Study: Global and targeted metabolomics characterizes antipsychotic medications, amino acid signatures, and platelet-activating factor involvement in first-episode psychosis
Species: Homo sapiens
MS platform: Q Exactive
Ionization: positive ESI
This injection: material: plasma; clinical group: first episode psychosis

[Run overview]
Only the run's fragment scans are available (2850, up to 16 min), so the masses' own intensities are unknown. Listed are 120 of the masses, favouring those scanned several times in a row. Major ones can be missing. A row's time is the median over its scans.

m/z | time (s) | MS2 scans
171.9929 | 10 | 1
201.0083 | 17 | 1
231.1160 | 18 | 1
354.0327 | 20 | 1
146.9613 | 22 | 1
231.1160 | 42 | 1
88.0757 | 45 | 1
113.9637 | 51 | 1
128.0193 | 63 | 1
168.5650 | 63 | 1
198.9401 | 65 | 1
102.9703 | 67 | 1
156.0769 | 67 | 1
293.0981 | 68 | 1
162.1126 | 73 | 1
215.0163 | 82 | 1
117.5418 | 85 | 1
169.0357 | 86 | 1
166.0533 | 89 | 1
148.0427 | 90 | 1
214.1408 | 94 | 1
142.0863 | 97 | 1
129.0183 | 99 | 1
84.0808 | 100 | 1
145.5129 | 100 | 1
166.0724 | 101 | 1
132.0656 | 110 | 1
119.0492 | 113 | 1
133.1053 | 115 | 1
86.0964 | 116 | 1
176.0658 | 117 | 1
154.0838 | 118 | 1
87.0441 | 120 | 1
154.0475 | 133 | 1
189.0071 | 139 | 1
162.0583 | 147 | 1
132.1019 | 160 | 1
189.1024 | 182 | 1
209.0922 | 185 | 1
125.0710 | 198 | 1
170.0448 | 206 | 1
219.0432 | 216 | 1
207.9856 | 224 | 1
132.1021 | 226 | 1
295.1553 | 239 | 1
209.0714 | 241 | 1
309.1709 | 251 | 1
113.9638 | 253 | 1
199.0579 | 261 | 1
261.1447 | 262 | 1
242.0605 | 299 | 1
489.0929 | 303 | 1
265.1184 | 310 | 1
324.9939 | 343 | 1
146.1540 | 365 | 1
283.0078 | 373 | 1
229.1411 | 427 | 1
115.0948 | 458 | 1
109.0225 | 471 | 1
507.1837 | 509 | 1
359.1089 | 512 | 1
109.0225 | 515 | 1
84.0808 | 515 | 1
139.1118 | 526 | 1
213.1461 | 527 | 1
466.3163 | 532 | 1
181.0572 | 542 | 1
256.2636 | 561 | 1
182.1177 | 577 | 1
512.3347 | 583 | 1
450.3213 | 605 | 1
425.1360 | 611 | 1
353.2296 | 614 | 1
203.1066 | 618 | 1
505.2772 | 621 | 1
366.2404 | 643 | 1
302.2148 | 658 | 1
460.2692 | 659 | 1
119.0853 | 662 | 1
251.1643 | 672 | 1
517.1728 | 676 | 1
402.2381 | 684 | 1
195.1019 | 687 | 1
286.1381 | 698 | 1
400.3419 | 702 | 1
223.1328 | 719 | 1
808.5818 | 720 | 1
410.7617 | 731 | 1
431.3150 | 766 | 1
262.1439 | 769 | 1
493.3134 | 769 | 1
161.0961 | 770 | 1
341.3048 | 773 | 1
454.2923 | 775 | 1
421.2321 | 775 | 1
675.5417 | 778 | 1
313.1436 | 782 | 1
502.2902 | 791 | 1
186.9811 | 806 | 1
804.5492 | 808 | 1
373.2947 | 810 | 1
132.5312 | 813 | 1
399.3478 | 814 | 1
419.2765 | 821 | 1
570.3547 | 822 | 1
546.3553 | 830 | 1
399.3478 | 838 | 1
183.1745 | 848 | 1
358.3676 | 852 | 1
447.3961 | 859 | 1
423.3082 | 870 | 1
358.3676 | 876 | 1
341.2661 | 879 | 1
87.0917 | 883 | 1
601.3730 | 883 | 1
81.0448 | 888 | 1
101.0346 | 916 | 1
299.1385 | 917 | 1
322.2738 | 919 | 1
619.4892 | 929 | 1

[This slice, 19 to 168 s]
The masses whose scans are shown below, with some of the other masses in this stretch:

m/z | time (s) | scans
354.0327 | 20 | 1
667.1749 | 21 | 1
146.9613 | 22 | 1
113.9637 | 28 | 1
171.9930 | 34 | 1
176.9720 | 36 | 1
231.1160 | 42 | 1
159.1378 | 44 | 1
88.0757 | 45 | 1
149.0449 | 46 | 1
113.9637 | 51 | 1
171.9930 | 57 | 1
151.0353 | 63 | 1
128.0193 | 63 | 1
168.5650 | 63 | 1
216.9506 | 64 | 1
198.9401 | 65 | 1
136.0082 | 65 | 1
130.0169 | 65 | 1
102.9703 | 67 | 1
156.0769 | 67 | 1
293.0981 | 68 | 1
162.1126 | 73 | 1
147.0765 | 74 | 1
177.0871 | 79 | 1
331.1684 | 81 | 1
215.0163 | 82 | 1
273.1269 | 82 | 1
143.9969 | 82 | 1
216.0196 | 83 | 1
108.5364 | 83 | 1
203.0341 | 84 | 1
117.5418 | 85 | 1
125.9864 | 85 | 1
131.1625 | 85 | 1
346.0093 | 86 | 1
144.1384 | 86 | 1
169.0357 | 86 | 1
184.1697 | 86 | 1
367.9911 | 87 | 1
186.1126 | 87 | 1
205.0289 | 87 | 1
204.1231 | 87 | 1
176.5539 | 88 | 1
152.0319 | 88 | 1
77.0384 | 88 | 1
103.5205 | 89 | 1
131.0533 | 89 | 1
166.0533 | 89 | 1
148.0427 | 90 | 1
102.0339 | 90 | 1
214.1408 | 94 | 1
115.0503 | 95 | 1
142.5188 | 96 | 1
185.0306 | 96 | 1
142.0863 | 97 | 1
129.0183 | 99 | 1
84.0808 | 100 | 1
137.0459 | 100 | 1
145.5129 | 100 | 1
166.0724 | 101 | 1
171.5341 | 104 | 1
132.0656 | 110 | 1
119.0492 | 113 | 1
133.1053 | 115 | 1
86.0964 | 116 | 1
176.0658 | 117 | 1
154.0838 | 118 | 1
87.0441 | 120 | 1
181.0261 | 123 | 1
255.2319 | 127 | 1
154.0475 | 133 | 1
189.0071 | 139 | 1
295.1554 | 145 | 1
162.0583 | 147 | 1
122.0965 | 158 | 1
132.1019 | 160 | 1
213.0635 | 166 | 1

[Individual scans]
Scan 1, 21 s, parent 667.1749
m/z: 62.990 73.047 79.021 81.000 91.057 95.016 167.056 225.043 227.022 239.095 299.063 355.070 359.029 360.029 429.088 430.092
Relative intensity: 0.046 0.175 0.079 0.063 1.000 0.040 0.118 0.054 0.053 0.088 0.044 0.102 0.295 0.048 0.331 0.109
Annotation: Reads as siloxane background ion. Estimated probability 0.95.

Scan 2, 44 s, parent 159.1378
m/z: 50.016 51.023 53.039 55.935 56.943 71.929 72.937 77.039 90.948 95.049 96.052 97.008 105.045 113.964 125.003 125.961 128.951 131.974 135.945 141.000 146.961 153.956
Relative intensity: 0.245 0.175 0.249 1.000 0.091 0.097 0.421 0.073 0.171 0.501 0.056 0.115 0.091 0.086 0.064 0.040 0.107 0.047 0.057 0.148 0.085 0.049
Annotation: Likely formula C9H18O2 ([M+H]+, ion C9H19O2+). Some main peaks are unassigned, so the spectrum may be mixed.

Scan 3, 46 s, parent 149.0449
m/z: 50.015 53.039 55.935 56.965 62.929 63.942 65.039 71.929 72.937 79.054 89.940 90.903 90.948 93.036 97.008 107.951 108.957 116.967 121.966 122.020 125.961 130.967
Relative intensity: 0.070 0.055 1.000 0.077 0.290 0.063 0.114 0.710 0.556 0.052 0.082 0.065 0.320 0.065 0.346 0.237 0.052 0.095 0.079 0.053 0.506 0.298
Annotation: Low-mass fragments fit 79.054 C6H7+. No formula scored well. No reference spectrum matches.

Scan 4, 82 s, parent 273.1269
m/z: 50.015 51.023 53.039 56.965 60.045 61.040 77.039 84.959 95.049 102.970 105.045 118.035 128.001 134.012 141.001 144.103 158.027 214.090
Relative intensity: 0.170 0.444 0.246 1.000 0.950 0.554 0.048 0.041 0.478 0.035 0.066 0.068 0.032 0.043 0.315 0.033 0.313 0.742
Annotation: Low-mass fragments fit 95.049 C6H7O+, 60.045 C2H6NO+, 53.039 C4H5+, 51.023 C4H3+. No formula scored well. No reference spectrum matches.

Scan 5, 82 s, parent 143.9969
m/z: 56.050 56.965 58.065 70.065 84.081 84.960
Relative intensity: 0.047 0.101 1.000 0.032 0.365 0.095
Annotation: No formula scored well. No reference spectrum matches.

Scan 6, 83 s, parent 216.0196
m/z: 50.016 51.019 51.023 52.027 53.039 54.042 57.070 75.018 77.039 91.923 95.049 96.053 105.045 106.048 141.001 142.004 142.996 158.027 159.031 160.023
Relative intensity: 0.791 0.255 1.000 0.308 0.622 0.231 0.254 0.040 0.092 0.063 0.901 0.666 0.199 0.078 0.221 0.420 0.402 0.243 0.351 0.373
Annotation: Low-mass fragments fit 77.039 C6H5+, 51.023 C4H3+. No formula scored well. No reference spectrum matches.

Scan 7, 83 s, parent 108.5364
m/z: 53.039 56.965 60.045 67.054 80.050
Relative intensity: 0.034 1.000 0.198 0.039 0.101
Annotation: No formula scored well. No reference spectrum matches.

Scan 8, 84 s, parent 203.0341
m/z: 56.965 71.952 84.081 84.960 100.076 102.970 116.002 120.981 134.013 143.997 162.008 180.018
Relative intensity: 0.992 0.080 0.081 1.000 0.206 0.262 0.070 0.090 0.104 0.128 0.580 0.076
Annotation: Reads as calcium adduct ion (CaC5H11N2O4+). Estimated probability 0.92.

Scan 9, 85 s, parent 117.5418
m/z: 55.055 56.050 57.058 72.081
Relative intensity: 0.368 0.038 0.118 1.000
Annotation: No formula scored well. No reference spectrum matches.

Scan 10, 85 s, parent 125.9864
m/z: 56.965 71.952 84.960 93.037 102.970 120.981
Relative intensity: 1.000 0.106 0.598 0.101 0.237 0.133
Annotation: Reads as inorganic or metal-containing ion. Estimated probability 0.80.

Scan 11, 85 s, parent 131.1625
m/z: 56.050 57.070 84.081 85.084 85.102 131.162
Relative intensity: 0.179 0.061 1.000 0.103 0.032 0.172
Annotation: No formula scored well. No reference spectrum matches.

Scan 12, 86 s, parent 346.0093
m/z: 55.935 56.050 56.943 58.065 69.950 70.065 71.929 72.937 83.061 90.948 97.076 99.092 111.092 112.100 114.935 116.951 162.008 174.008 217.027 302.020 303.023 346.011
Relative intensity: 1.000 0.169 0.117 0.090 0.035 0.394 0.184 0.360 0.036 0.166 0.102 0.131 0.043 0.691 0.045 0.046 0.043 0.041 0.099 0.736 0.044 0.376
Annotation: Reads as iron adduct ion (FeC10H14N2O8+). Estimated probability 0.52.

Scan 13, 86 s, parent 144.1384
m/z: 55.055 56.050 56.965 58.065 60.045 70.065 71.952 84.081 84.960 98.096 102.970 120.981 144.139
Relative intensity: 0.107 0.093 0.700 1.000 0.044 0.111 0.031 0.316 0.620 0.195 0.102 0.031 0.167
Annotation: Ion formula probably C8H18NO+. This spectrum alone may not be enough to confirm it. Estimated probability 0.74.
Peak assignments: 144.139: C8H18NO+ precursor; 98.096: C6H12N+ (loss of C2H6O); 84.081: C5H10N+ (loss of C3H8O); 70.065: C4H8N+ (loss of C4H10O); 60.045: C2H6NO+ (loss of C6H12); 58.065: C3H8N+ (loss of C5H10O); 56.050: C3H6N+ (loss of C5H12O); 55.055: C4H7+ (loss of C4H11NO)

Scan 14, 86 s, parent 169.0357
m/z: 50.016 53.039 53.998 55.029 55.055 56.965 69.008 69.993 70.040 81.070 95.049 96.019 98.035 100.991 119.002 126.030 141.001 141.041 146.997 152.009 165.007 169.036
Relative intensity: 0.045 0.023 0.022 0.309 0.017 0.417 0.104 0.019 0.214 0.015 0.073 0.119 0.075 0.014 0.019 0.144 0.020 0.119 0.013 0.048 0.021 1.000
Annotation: Composition C5H5N4O3+; not identified further. Estimated probability 1.00. Class: Imidazopyrimidines.
Peak assignments: 169.036: C5H5N4O3+ precursor; 141.041: C4H5N4O2+ (loss of CO); 126.030: C4H4N3O2+ (loss of HNCO); 98.035: C3H4N3O+ (loss of C2HNO2); 96.019: C3H2N3O+ (loss of C2H3NO2); 69.993: C2NO2+ (loss of C3H5N3O); 69.008: C2HN2O+; 55.029: C2H3N2+; 53.998: C2NO+

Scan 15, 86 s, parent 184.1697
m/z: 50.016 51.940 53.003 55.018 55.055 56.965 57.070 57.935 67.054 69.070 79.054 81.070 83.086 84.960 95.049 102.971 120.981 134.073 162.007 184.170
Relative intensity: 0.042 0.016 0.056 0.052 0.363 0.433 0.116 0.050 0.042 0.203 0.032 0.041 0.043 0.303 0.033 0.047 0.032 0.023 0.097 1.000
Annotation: Ion formula probably C11H22NO+.

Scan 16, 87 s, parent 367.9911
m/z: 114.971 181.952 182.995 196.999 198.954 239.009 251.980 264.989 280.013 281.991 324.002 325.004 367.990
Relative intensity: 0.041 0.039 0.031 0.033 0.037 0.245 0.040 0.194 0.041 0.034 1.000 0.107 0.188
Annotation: Reads as iron adduct ion (FeC9H14NO11+). Estimated probability 0.80.

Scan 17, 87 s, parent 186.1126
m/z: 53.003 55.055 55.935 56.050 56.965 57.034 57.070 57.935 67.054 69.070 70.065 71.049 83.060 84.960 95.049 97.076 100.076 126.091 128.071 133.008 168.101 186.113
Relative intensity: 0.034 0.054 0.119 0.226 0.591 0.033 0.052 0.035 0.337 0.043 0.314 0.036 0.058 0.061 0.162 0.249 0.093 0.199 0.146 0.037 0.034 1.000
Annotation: Ion formula probably C9H16NO3+. Another ion of the same compound would help confirm this. Estimated probability 0.89.
Peak assignments: 186.113: C9H16NO3+ precursor; 168.101: C9H14NO2+ (loss of H2O); 128.071: C6H10NO2+ (loss of C3H6O); 126.091: C7H12NO+ (loss of C2H4O2); 100.076: C5H10NO+ (loss of C4H6O2); 95.049: C6H7O+ (loss of C3H9NO2); 71.049: C4H7O+; 70.065: C4H8N+; 69.070: C5H9+; 67.054: C5H7+; 57.070: C4H9+; 57.034: C3H5O+; 56.050: C3H6N+; 55.055: C4H7+; 53.003: C3HO+

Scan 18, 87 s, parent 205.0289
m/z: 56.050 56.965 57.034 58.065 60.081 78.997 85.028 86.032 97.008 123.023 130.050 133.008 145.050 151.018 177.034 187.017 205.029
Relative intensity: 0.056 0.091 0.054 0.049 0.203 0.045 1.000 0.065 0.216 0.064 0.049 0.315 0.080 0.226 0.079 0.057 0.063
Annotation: Low-mass fragments fit 85.028 C4H5O2+, 57.034 C3H5O+, 56.050 C3H6N+. Commonly read as 85.028 (the acylcarnitine marker), though other structures fit. No formula scored well. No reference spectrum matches.

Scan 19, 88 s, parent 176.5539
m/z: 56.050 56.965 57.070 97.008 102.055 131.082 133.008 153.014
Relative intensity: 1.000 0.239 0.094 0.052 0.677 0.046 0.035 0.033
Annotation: No formula scored well. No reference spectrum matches.

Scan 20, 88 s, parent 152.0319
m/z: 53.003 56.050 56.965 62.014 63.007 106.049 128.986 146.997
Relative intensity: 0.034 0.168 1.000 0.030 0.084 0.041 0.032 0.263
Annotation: Ion formula probably C5H7NNaO3+. Another ion of the same compound would help confirm this. Some main peaks are unassigned, so the spectrum may be mixed.

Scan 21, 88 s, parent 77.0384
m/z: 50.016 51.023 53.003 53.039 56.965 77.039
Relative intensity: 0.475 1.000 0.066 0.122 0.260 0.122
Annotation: [M+H-H2O]+ of C6H6O; best candidate, uncertain: Phenol, Oc1ccccc1. Estimated probability 0.68.
Peak assignments: 77.039: C6H5+ precursor; 51.023: C4H3+ (loss of C2H2); 50.016: C4H2+•
Chance of each structure for C6H6O [M+H-H2O]+: Phenol, Oc1ccccc1: 68%; other: 32%

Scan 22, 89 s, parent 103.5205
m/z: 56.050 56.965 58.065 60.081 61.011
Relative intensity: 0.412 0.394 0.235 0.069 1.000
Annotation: No formula scored well. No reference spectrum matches.

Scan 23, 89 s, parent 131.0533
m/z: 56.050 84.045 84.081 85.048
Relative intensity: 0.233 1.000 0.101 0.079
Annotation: Ion formula probably C5H8NO3+. What was isolated is the M+1 isotope of that ion. Estimated probability 0.88.

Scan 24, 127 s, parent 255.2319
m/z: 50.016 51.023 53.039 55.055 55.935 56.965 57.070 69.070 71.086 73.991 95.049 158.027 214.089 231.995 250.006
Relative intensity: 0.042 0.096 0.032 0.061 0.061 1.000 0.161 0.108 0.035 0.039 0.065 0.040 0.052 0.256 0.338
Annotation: Ion formula probably C16H31O2+. This spectrum alone may not be enough to confirm it. Some main peaks are unassigned, so the spectrum may be mixed.

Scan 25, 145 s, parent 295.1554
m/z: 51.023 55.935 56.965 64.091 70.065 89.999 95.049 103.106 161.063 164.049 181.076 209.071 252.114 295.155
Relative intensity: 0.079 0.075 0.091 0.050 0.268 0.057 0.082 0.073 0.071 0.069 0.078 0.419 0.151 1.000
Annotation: Likely formula C17H18N4O ([M+H]+, ion C17H19N4O+). Estimated probability 0.94.
Peak assignments: 295.155: C17H19N4O+ precursor; 252.114: C15H14N3O+ (loss of C2H5N); 209.071: C13H9N2O+ (loss of C4H10N2); 181.076: C12H9N2+; 95.049: C6H7O+; 70.065: C4H8N+; 51.023: C4H3+
Chance of each structure for C17H18N4O [M+H]+: 6-piperazin-1-yl-11H-benzo[b][1,4]benzodiazepin-3-ol, Oc1ccc2c(c1)N=C(N1CCNCC1)c1ccccc1N2: 15%; O=C1CC=CC2=C1C(N1CCNCC1)=Nc1ccccc1N2: 7%; 6-piperazin-1-yl-11H-benzo[b][1,4]benzodiazepin-2-ol, Oc1ccc2c(c1)Nc1ccccc1C(N1CCNCC1)=N2 (in silico): 3%; other: 75%

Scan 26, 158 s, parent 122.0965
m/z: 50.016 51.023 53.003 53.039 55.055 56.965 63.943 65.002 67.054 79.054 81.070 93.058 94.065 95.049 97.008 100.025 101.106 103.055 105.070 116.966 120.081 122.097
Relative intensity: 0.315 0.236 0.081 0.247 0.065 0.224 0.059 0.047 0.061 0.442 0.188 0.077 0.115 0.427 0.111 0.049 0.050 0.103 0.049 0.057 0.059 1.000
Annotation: Composition C8H12N+; not identified further. Estimated probability 1.00.
Peak assignments: 122.097: C8H12N+ precursor; 105.070: C8H9+ (loss of NH3); 94.065: C6H8N+ (loss of C2H4); 93.058: C6H7N+•; 81.070: C6H9+ (loss of C2H3N); 79.054: C6H7+ (loss of C2H5N); 67.054: C5H7+ (loss of C3H5N); 55.055: C4H7+ (loss of C4H5N); 53.039: C4H5+ (loss of C4H7N); 51.023: C4H3+ (loss of C4H9N); 50.016: C4H2+•

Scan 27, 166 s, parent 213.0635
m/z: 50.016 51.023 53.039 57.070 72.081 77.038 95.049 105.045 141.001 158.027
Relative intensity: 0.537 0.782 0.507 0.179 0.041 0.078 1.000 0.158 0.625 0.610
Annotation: Low-mass fragments fit 105.045 C6H5N2+, 95.049 C6H7O+, 77.038 C6H5+, 57.070 C4H9+, 53.039 C4H5+, 51.023 C4H3+. No formula scored well. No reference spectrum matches.

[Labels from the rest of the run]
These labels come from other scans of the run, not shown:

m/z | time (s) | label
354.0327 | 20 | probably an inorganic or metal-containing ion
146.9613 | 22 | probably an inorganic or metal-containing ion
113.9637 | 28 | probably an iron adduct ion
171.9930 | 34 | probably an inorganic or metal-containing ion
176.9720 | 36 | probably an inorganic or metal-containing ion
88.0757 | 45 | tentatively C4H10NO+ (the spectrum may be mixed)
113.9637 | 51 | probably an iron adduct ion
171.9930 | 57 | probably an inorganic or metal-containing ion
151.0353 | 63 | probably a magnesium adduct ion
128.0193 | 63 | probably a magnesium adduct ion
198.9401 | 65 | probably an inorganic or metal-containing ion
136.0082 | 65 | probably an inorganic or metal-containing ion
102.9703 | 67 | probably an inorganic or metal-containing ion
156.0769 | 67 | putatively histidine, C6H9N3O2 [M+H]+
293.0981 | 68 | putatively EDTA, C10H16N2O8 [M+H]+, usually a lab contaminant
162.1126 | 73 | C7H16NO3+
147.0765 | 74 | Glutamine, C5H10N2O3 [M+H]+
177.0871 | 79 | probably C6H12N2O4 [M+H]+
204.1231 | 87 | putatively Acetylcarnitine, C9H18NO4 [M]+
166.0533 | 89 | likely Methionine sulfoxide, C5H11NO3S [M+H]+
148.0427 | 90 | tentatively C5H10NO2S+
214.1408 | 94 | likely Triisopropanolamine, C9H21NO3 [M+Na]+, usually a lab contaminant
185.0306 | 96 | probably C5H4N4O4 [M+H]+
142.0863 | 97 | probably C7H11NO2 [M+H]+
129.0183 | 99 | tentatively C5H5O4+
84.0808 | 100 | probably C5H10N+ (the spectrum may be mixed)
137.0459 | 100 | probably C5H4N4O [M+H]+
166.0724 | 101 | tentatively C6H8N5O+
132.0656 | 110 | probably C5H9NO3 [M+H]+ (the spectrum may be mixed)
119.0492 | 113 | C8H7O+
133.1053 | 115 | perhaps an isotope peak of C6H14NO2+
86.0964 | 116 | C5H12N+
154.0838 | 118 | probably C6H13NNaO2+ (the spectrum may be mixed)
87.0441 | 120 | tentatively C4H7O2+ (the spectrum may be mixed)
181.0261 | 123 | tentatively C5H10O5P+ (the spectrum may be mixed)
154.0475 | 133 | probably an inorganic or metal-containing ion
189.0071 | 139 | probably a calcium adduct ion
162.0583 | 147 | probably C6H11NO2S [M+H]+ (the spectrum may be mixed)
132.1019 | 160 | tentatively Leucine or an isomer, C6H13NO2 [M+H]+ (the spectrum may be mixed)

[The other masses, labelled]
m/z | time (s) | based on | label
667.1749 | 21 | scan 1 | probably a siloxane background ion
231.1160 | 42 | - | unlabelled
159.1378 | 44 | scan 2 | probably C9H18O2 [M+H]+ (the spectrum may be mixed)
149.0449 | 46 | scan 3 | unlabelled
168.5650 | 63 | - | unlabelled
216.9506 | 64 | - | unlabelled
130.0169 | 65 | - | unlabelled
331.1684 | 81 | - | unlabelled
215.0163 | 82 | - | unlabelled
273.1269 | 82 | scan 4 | unlabelled
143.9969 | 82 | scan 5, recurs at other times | unlabelled (perhaps background, or a peak's tail)
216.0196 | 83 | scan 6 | unlabelled
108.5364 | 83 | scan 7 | unlabelled
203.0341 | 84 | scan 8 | probably a calcium adduct ion
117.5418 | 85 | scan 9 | unlabelled
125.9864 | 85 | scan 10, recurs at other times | probably an inorganic or metal-containing ion (perhaps background, or a peak's tail)
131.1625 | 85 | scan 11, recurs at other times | unlabelled (perhaps background, or a peak's tail)
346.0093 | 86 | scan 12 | probably an iron adduct ion
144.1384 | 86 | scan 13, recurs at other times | tentatively C8H18NO+ (perhaps background, or a peak's tail)
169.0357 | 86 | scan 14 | C5H5N4O3+
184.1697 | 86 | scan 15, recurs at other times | tentatively C11H22NO+ (perhaps background, or a peak's tail)
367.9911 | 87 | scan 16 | probably an iron adduct ion
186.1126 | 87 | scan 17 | tentatively C9H16NO3+
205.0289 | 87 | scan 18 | unlabelled
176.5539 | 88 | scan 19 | unlabelled
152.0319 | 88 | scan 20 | tentatively C5H7NNaO3+ (the spectrum may be mixed)
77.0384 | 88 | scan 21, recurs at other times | tentatively Phenol, C6H6O [M+H-H2O]+ (perhaps background, or a peak's tail)
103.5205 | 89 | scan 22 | unlabelled
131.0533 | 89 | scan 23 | perhaps an isotope peak of C5H8NO3+
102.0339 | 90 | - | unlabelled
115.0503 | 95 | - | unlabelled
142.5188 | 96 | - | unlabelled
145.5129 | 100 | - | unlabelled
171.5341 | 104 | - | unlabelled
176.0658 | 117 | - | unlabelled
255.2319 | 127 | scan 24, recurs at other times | tentatively C16H31O2+ (the spectrum may be mixed) (perhaps background, or a peak's tail)
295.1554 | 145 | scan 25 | probably C17H18N4O [M+H]+
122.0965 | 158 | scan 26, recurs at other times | C8H12N+ (perhaps background, or a peak's tail)
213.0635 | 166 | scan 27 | unlabelled